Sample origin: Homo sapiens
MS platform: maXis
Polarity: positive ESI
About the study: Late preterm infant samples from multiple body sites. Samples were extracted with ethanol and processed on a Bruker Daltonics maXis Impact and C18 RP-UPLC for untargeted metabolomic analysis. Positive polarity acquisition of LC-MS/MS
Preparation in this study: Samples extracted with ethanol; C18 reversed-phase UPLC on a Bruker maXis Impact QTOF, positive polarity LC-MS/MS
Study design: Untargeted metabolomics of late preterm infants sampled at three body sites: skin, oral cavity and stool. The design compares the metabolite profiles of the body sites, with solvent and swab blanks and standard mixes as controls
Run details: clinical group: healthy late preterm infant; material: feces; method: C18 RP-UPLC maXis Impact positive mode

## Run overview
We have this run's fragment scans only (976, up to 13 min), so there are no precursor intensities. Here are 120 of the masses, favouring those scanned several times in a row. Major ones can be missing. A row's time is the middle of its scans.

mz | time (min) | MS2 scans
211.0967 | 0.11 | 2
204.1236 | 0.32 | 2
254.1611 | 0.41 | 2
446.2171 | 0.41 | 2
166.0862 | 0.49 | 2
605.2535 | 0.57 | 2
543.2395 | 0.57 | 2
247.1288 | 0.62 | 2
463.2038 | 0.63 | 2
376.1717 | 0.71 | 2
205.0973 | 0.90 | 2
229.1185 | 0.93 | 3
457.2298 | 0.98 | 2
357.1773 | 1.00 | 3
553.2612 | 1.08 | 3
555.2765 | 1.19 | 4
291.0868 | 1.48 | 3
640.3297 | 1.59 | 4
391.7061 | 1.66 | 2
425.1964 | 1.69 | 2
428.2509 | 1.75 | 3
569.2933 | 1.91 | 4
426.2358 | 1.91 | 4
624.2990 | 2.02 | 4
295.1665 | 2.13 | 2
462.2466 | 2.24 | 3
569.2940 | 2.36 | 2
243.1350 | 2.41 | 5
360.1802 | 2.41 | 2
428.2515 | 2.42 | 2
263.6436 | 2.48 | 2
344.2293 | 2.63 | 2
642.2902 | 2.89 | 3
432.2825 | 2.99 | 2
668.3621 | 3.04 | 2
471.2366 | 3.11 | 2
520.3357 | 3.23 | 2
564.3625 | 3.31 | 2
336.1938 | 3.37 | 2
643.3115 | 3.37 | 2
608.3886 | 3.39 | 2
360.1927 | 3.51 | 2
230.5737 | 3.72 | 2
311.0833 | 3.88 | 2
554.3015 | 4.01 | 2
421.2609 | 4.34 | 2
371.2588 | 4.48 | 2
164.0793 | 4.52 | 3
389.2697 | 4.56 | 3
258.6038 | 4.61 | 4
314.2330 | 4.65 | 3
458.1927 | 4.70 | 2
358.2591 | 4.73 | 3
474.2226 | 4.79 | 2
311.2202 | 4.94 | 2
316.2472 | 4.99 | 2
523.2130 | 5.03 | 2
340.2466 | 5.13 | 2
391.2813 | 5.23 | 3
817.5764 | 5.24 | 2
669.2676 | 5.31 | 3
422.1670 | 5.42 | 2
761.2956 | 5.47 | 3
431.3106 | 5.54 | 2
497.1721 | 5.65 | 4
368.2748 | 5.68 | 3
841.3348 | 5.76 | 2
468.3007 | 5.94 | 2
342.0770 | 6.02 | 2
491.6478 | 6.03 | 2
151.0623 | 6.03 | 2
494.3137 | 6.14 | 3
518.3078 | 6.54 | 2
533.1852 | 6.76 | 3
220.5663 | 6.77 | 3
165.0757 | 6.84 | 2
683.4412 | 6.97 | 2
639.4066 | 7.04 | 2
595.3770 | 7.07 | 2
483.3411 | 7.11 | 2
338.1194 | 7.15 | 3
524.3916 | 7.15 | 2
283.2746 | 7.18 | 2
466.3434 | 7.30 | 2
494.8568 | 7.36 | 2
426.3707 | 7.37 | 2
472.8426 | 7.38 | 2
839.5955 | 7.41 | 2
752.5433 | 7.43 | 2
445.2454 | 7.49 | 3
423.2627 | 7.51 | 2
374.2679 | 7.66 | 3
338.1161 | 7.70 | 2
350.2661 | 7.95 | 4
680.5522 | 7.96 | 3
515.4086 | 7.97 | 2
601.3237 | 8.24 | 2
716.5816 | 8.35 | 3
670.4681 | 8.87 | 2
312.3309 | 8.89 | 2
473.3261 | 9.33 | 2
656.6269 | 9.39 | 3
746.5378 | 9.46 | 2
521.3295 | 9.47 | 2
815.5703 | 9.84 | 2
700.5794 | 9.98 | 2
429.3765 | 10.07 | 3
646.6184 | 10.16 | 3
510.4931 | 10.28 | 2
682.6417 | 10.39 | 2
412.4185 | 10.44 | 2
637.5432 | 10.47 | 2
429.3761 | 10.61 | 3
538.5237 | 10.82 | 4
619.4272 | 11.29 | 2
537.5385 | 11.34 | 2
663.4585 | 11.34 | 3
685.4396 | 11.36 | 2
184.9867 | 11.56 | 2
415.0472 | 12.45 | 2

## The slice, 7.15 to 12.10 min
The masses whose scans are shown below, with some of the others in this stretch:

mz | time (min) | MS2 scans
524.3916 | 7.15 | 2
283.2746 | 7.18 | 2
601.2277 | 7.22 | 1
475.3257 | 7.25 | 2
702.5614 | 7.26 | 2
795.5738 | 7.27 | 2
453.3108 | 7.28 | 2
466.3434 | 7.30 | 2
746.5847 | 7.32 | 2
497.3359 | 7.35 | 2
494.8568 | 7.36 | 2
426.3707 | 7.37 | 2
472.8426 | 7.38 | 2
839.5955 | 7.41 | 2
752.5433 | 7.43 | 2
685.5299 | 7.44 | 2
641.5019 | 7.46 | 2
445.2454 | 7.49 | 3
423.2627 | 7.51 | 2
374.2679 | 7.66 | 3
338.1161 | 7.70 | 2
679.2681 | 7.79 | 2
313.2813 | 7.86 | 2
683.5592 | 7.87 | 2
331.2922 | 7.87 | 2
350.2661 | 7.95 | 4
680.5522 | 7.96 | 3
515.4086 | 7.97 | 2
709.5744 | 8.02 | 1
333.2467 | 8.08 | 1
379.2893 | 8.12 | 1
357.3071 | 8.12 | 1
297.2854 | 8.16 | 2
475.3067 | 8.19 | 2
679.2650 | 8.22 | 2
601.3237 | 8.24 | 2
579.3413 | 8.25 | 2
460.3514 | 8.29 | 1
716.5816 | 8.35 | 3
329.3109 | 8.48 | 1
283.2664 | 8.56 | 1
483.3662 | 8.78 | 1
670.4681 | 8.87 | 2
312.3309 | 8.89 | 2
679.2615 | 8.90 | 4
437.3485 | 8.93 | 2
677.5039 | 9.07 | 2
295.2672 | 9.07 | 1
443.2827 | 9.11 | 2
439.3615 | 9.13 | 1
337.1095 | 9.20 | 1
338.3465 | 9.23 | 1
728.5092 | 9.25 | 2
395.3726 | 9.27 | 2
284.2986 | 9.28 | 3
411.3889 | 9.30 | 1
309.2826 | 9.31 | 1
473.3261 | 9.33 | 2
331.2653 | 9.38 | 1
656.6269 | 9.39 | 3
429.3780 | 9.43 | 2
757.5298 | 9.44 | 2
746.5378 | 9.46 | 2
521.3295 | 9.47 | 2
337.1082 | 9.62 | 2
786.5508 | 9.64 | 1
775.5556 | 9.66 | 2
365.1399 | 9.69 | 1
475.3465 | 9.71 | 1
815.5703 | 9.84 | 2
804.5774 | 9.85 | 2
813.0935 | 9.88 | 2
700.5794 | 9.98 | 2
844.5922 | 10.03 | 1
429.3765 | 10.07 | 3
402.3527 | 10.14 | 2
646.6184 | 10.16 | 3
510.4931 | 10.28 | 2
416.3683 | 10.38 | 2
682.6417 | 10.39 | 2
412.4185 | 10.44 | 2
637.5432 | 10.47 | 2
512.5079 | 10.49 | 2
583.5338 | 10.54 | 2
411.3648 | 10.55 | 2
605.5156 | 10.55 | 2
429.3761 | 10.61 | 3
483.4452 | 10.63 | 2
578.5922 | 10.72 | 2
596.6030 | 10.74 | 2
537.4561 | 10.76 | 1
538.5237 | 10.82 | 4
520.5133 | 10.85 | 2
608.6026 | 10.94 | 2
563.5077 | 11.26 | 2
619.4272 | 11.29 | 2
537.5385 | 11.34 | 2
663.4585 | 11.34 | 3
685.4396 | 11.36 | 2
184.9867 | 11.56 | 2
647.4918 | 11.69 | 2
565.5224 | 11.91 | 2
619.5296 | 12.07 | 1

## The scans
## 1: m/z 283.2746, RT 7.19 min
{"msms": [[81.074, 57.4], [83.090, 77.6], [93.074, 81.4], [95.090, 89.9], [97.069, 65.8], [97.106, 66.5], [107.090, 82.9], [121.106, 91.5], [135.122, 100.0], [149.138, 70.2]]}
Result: No formula scored well. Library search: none.

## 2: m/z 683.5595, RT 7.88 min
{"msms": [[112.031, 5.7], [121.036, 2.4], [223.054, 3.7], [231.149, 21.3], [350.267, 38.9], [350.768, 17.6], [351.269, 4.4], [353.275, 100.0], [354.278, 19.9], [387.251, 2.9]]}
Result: Ranked ion formulas (unconfirmed): C39H75N2O7+, score 0.11. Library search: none.

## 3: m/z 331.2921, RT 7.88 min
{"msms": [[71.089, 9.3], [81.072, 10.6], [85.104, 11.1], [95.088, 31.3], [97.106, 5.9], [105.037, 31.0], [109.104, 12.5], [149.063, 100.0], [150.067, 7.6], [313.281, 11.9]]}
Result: Neutral losses: H2O to 313.281. Low-mass fragments fit 95.088 C7H11+. No formula scored well. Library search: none.

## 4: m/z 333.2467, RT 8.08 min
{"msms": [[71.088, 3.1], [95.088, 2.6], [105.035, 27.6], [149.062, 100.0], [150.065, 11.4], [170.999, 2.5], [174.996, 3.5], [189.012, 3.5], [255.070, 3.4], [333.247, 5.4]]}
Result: Ranked ion formulas (unconfirmed): C18H37O3S+, score 0.22. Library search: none.

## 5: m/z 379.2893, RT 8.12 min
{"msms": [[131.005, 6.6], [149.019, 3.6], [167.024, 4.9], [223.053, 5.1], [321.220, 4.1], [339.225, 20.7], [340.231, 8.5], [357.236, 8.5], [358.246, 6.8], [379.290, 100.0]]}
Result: Ion formula probably C23H39O4+. A better scan would help confirm this.

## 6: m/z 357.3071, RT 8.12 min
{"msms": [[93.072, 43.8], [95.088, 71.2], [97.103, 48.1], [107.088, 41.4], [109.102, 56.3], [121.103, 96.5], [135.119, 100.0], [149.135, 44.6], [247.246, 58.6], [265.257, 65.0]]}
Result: Low-mass fragments fit 149.135 C11H17+, 135.119 C10H15+, 121.103 C9H13+, 109.102 C8H13+, 97.103 C7H13+. No formula scored well. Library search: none.

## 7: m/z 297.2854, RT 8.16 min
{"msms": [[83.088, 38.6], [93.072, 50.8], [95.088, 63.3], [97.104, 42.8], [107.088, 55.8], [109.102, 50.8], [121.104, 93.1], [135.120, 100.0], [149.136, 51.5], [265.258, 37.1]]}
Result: Neutral losses: CH4O to 265.258. Low-mass fragments fit 95.088 C7H11+, 93.072 C7H9+. No formula scored well. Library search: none.

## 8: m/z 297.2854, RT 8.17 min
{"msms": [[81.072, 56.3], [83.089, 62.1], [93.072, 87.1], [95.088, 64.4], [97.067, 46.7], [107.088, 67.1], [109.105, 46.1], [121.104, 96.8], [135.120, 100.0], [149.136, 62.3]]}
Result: Low-mass fragments fit 97.067 C6H9O+. No formula scored well. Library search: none.

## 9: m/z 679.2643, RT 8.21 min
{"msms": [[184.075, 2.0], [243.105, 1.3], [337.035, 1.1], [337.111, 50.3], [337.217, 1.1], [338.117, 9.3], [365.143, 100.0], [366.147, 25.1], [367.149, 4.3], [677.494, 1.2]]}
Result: Ranked ion formulas (unconfirmed): C33H43O15+, score 0.22. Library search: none.

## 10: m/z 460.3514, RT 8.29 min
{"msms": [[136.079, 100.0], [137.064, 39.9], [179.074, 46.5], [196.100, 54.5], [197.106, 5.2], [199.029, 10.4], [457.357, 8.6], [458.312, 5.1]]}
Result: Ranked ion formulas (unconfirmed): C25H50NO4S+, score 0.09. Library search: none.

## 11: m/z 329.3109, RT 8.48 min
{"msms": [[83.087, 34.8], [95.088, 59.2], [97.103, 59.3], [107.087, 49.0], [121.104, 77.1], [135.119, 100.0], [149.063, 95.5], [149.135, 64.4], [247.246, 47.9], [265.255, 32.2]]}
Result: Low-mass fragments fit 107.087 C8H11+, 97.103 C7H13+, 95.088 C7H11+, 83.087 C6H11+. No formula scored well. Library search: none.

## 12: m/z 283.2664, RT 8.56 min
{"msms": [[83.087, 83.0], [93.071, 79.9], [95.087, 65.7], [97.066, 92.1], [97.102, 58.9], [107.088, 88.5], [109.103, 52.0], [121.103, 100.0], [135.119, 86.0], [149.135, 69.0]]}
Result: Likely formula C18H34O2 ([M+H]+, ion C18H35O2+). Estimated probability 0.84.

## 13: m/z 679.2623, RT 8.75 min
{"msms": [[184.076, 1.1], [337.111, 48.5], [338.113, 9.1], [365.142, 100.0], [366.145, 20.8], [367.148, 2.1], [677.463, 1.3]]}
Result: Ranked ion formulas (unconfirmed): C33H43O15+, score 0.45. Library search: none.

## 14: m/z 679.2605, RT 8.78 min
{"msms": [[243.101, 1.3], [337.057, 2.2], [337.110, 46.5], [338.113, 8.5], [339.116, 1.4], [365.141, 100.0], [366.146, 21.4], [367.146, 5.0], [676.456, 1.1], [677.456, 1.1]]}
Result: Ranked ion formulas (unconfirmed): C33H43O15+, score 0.41. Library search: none.

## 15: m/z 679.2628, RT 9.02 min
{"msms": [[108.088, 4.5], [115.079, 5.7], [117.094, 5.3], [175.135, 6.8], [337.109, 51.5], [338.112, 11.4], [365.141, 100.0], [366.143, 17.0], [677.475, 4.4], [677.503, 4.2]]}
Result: No formula scored well. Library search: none.

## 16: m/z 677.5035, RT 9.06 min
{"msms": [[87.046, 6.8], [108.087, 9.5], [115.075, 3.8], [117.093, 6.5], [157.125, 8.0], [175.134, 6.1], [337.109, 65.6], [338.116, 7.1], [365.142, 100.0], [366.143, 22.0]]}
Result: Ion formula probably C37H70N2NaO7+. A better scan would help confirm this.

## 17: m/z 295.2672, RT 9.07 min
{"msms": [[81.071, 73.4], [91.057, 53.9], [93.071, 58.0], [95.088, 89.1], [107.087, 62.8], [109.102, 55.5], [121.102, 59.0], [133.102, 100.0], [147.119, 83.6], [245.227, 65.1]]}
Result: Peaks explained: 245.227 C18H29+, 147.119 C11H15+, 133.102 C10H13+, 107.087 C8H11+, 95.088 C7H11+, 81.071 C6H9+. Ion formula probably C19H35O2+. Estimated probability 0.90.

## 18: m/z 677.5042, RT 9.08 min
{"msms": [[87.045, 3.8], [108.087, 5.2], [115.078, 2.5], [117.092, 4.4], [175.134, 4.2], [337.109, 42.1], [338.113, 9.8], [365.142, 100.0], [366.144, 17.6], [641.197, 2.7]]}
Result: Ion formula probably C37H70N2NaO7+. A better scan would help confirm this.

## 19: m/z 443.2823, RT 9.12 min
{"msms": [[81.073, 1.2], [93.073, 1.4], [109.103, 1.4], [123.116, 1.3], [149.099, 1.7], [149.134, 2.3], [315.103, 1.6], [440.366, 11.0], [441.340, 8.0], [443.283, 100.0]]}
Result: Low-mass fragments fit 149.134 C11H17+, 109.103 C8H13+. No formula scored well. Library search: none.

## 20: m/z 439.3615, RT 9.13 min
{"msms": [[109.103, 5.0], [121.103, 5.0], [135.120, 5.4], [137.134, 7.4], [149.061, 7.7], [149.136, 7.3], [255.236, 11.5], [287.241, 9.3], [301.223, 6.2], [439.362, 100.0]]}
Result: Fragment formulas: 287.241 C20H31O+, 255.236 C16H31O2+, 149.061 C9H9O2+. Ion formula probably C30H47O2+. Estimated probability 0.54.

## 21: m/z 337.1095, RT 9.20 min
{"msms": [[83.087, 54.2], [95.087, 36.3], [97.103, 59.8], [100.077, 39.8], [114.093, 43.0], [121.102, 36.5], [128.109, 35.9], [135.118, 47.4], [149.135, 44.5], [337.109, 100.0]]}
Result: Ion formula probably C18H18NaO5+. A better scan would help confirm this.

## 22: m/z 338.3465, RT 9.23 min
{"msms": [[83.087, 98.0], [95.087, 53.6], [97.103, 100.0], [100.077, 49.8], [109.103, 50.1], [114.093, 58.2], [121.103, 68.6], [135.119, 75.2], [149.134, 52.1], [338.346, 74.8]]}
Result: A weak lead: FA 22:1 amide, C22H43NO, [M+H]+. Estimated probability 0.50.

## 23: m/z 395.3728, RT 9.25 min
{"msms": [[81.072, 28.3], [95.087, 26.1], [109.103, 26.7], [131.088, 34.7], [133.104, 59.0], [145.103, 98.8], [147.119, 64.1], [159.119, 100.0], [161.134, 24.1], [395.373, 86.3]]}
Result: Ion formula probably C29H47+. Estimated probability 0.85. Class: Steroids and steroid derivatives. A better scan would help confirm this.
Chance of each structure:
  0.13 Ikshusterol, CCC(CCC(C)C1CCC2C3C(O)C=C4CC(O)CCC4(C)C3CCC12C)C(C)C as [M+H-2H2O]+
  0.03 Stigmast-4-ene-3,6-diol, CCC(CCC(C)C1CCC2C3CC(O)C4=CC(O)CCC4(C)C3CCC12C)C(C)C as [M+H-2H2O]+
  0.03 CCC(CCC(C)C1CCC2C3C=CC4=CC=CCC4(C)C3CCC12C)C(C)C as [M+H]+
  0.81 not listed

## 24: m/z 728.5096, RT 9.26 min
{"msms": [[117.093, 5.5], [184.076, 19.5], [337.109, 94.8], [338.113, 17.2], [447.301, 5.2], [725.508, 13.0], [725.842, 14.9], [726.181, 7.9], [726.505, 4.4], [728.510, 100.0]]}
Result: Low-mass fragments fit 117.093 C6H13O2+. Ranked ion formulas (unconfirmed): C43H70NO8+, score 0.15. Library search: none.

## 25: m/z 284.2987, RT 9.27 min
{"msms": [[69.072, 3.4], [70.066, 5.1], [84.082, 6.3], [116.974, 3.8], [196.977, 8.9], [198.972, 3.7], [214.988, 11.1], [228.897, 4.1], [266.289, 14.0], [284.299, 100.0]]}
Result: Neutral losses: H2O to 266.289. Likely formula C18H37NO ([M+H]+, ion C18H38NO+).

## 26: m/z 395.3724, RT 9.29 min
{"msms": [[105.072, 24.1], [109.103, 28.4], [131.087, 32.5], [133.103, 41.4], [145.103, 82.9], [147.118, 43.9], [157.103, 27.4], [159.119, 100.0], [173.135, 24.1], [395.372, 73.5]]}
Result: Ion formula probably C29H47+. A better scan would help confirm this. Estimated probability 0.81.
Chance of each structure:
  0.13 Ikshusterol, CCC(CCC(C)C1CCC2C3C(O)C=C4CC(O)CCC4(C)C3CCC12C)C(C)C as [M+H-2H2O]+
  0.03 Stigmast-4-ene-3,6-diol, CCC(CCC(C)C1CCC2C3CC(O)C4=CC(O)CCC4(C)C3CCC12C)C(C)C as [M+H-2H2O]+
  0.03 CCC(CCC(C)C1CCC2C3C=CC4=CC=CCC4(C)C3CCC12C)C(C)C as [M+H]+
  0.81 not listed

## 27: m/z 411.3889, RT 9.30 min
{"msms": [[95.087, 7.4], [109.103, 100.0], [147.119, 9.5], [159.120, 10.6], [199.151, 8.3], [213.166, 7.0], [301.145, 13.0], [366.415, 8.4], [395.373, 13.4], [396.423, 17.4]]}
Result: Likely formula C26H50O3 ([M+H]+, ion C26H51O3+). A better scan would help confirm this. Estimated probability 0.84.

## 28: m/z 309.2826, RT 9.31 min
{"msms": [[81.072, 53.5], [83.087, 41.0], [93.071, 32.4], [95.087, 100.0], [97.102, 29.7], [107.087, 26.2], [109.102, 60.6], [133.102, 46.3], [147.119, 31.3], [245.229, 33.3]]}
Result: Low-mass fragments fit 109.102 C8H13+, 95.087 C7H11+, 93.071 C7H9+, 83.087 C6H11+, 81.072 C6H9+. Ranked ion formulas (unconfirmed): C20H37O2+, score 0.31. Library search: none.

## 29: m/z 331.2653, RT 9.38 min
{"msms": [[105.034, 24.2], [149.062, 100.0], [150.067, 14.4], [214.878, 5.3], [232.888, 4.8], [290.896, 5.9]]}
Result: Ranked ion formulas (unconfirmed): C22H35O2+, score 0.60. If right, neutral C22H34O2, [M+H]+. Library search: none.

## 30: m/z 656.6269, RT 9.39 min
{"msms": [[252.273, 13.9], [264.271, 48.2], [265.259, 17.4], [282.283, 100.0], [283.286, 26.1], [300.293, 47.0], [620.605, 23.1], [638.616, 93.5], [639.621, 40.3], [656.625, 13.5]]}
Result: Neutral losses: H2O to 638.616, 2 H2O to 620.605. Likely formula C40H81NO5 ([M+H]+, ion C40H82NO5+). Estimated probability 0.91. Class: Sphingolipids. A better scan would help confirm this.

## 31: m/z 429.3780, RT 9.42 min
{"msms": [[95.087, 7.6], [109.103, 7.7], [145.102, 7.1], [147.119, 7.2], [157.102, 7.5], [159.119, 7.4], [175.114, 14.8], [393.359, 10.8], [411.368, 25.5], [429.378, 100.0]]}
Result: Neutral losses: H2O to 411.368, 2 H2O to 393.359. Peaks explained: 411.368 C29H47O+, 175.114 C12H15O+, 109.103 C8H13+. Tentatively CCC(CCC(C)C1CCC2C3C(=O)C=C4CC(O)CCC4(C)C3CCC12C)C(C)C or a related isomer (C29H48O2, [M+H]+). Estimated probability 0.51. Class: Steroids and steroid derivatives.
Chance of each structure for C29H48O2 [M+H]+:
  0.24 CCC(CCC(C)C1CCC2C3C(=O)C=C4CC(O)CCC4(C)C3CCC12C)C(C)C
  0.10 6alpha-hydroxystigmast-4-en-3-one, CCC(CCC(C)C1CCC2C3CC(O)C4=CC(=O)CCC4(C)C3CCC12C)C(C)C
  0.05 CCC(CCC(C)C1CCC2C3C(C=O)=C4CC(O)CCC4(C)C3CCC12C)C(C)C
  0.61 not listed

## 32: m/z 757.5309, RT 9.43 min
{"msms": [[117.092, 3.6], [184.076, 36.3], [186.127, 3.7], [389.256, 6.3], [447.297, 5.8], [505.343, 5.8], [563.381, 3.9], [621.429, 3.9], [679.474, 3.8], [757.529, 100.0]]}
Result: Ion formula probably C42H75N2NaO6P+. Another ion of the same compound would help confirm this. Estimated probability 0.83.

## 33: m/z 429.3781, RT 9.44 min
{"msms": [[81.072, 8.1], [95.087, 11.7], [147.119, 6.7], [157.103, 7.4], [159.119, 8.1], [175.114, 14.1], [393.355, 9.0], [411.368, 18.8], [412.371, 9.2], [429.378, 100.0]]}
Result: Neutral losses: H2O to 411.368, 2 H2O to 393.355. Tentatively CCC(CCC(C)C1CCC2C3C(=O)C=C4CC(O)CCC4(C)C3CCC12C)C(C)C or a related isomer (C29H48O2, [M+H]+). Estimated probability 0.51. Class: Steroids and steroid derivatives.
Chance of each structure for C29H48O2 [M+H]+:
  0.24 CCC(CCC(C)C1CCC2C3C(=O)C=C4CC(O)CCC4(C)C3CCC12C)C(C)C
  0.10 6alpha-hydroxystigmast-4-en-3-one, CCC(CCC(C)C1CCC2C3CC(O)C4=CC(=O)CCC4(C)C3CCC12C)C(C)C
  0.05 CCC(CCC(C)C1CCC2C3C(C=O)=C4CC(O)CCC4(C)C3CCC12C)C(C)C
  0.61 not listed

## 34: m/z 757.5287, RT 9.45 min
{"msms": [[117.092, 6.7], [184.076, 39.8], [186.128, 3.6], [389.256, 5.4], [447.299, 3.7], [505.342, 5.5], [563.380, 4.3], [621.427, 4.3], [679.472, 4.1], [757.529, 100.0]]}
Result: Ion formula probably C42H75N2NaO6P+. Another ion of the same compound would help confirm this. Estimated probability 0.87.

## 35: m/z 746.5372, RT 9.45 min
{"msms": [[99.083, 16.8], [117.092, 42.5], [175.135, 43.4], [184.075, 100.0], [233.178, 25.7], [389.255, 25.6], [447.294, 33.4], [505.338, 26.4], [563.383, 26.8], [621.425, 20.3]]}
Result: Low-mass fragments fit 99.083 C6H11O+. Ranked ion formulas (unconfirmed): C40H76NO11+, score 0.12. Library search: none.

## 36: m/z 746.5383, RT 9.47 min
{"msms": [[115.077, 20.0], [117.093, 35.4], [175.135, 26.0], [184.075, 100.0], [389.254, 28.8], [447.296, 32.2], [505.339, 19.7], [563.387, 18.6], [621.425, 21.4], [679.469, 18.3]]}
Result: Ranked ion formulas (unconfirmed): C40H76NO11+, score 0.11. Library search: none.

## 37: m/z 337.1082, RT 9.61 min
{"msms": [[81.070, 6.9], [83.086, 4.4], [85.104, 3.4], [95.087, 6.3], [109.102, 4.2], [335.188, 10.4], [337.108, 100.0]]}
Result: Ion formula probably C18H18NaO5+. A better scan would help confirm this. Estimated probability 0.79.

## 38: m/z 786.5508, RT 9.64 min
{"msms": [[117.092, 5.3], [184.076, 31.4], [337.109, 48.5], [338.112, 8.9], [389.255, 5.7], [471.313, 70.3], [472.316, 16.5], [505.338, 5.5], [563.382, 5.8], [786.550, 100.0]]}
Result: Ion formula probably C44H78NNaO7P+. Another ion of the same compound would help confirm this.

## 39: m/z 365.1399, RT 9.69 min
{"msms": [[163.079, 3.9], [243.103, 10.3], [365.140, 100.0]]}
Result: Ion formula probably C20H22NaO5+. A better scan would help confirm this. Estimated probability 0.89.

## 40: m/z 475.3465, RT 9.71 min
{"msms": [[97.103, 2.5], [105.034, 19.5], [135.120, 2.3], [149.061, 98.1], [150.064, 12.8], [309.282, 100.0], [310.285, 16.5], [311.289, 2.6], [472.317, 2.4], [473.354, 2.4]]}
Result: Assigned ions: 309.282 C20H37O2+, 149.061 C9H9O2+, 105.034 C7H5O+. Tentatively 2-[2-[(Z)-octadec-9-enoyl]oxyethoxy]ethyl benzoate, CCCCCCCCC=CCCCCCCCC(=O)OCCOCCOC(=O)c1ccccc1 or a related isomer (C29H46O5, [M+H]+). Estimated probability 0.53. Class: Benzene and substituted derivatives.

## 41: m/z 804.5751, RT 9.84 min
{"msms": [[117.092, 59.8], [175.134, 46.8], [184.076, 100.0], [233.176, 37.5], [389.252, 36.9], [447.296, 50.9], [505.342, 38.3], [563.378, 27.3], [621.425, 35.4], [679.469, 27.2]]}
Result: No formula scored well. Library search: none.

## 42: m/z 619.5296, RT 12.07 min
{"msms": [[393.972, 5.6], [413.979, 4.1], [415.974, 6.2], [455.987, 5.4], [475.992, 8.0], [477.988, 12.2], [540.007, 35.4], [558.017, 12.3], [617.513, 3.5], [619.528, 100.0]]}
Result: Ion formula probably C39H71O5+.

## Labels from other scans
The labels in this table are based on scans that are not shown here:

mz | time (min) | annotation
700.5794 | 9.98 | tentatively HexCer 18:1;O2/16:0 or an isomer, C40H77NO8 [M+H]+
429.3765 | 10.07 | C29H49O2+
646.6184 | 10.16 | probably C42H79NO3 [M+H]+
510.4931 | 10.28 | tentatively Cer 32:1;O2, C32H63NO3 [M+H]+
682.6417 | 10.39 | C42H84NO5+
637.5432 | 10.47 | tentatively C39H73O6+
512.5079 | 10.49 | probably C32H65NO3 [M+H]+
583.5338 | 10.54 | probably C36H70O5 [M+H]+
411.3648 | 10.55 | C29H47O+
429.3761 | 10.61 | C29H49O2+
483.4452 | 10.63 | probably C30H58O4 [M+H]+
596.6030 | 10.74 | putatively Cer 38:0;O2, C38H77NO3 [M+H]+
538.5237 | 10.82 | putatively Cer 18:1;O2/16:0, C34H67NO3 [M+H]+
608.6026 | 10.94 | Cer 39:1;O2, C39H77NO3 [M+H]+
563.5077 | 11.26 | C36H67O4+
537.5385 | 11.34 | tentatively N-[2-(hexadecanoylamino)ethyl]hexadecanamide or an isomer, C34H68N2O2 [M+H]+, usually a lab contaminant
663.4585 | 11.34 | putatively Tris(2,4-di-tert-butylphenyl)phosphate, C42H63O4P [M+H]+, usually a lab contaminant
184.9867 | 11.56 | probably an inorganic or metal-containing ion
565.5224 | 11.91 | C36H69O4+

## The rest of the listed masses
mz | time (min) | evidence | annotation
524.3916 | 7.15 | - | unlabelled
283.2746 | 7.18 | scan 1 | unlabelled
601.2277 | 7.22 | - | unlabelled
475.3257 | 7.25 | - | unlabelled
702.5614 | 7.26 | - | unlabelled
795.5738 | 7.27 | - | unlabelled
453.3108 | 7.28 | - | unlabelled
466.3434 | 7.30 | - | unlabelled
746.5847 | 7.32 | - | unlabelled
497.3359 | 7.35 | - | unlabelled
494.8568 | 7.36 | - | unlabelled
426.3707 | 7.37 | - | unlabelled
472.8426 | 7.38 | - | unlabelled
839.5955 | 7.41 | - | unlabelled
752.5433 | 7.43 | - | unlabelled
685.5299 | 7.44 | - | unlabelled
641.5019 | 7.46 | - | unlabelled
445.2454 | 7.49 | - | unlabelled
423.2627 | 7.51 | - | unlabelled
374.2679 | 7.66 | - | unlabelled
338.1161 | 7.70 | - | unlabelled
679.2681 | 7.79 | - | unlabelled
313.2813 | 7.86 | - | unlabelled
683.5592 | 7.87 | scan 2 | unlabelled
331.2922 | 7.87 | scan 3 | unlabelled
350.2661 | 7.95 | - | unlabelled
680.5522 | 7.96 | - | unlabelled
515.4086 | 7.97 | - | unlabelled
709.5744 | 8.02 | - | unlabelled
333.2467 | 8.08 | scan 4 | unlabelled
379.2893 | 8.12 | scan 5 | tentatively C23H39O4+
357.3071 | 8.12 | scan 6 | unlabelled
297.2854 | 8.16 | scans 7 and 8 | unlabelled
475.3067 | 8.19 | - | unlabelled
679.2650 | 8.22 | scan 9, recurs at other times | unlabelled (perhaps background, or a peak's tail)
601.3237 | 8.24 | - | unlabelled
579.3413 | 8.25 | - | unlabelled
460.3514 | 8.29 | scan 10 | unlabelled
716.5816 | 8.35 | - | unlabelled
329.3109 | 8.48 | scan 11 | unlabelled
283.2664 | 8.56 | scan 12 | probably C18H34O2 [M+H]+
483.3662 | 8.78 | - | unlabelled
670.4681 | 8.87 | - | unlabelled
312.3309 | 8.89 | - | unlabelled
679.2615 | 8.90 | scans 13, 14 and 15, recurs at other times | unlabelled (perhaps background, or a peak's tail)
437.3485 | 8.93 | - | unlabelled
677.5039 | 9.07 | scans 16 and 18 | tentatively C37H70N2NaO7+
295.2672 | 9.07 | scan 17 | tentatively C19H35O2+
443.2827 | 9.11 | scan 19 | unlabelled
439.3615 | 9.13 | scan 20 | tentatively C30H47O2+
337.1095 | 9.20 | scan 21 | tentatively C18H18NaO5+
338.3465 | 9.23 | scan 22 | tentatively FA 22:1 amide, C22H43NO [M+H]+, usually a lab contaminant
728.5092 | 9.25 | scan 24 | unlabelled
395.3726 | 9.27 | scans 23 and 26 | tentatively C29H47+
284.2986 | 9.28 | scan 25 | probably C18H37NO [M+H]+
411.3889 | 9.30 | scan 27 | probably C26H50O3 [M+H]+
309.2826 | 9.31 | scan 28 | unlabelled
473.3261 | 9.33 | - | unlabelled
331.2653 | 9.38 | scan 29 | unlabelled
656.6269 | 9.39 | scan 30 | probably C40H81NO5 [M+H]+
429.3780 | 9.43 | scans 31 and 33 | tentatively CCC(CCC(C)C1CCC2C3C(=O)C=C4CC(O)CCC4(C)C3CCC12C)C(C)C or an isomer, C29H48O2 [M+H]+
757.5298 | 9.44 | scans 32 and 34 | tentatively C42H75N2NaO6P+
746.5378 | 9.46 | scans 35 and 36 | unlabelled
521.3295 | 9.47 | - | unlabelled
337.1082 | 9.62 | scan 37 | tentatively C18H18NaO5+
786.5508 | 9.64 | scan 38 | tentatively C44H78NNaO7P+
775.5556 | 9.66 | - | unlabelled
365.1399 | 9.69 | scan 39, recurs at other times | tentatively C20H22NaO5+ (perhaps background, or a peak's tail)
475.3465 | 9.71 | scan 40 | tentatively 2-[2-[(Z)-octadec-9-enoyl]oxyethoxy]ethyl benzoate or an isomer, C29H46O5 [M+H]+, usually a lab contaminant
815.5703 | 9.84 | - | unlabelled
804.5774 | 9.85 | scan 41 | unlabelled
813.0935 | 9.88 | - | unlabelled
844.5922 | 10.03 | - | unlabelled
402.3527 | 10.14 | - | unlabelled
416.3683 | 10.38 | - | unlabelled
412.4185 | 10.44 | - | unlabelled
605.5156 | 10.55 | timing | probably [M+Na]+ of the molecule that gives 583.5338 (C36H70O5)
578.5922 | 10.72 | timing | probably [M+H-H2O]+ of the molecule that gives 596.6030 (putatively Cer 38:0;O2)
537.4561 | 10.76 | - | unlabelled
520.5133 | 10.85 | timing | probably [M+H-H2O]+ of the molecule that gives 538.5237 (putatively Cer 18:1;O2/16:0)
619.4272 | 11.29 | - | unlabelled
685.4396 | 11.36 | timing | probably [M+Na]+ of the molecule that gives 663.4585 (putatively Tris(2,4-di-tert-butylphenyl)phosphate), usually a lab contaminant
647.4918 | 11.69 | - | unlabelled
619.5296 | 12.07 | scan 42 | tentatively C39H71O5+

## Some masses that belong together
- At 10.54 min, 2 masses probably come from one molecule, C36H70O5: 583.5338 [M+H]+ and 605.5156 [M+Na]+.
- At 10.74 min, 2 masses probably come from one molecule, putatively Cer 38:0;O2 (C38H77NO3): 596.6030 [M+H]+ and 578.5922 [M+H-H2O]+.
- At 10.82 min, 2 masses probably come from one molecule, putatively Cer 18:1;O2/16:0 (C34H67NO3): 538.5237 [M+H]+ and 520.5133 [M+H-H2O]+.
- At 11.34 min, 2 masses probably come from one molecule, putatively Tris(2,4-di-tert-butylphenyl)phosphate (C42H63O4P), usually a lab contaminant: 663.4585 [M+H]+ and 685.4396 [M+Na]+.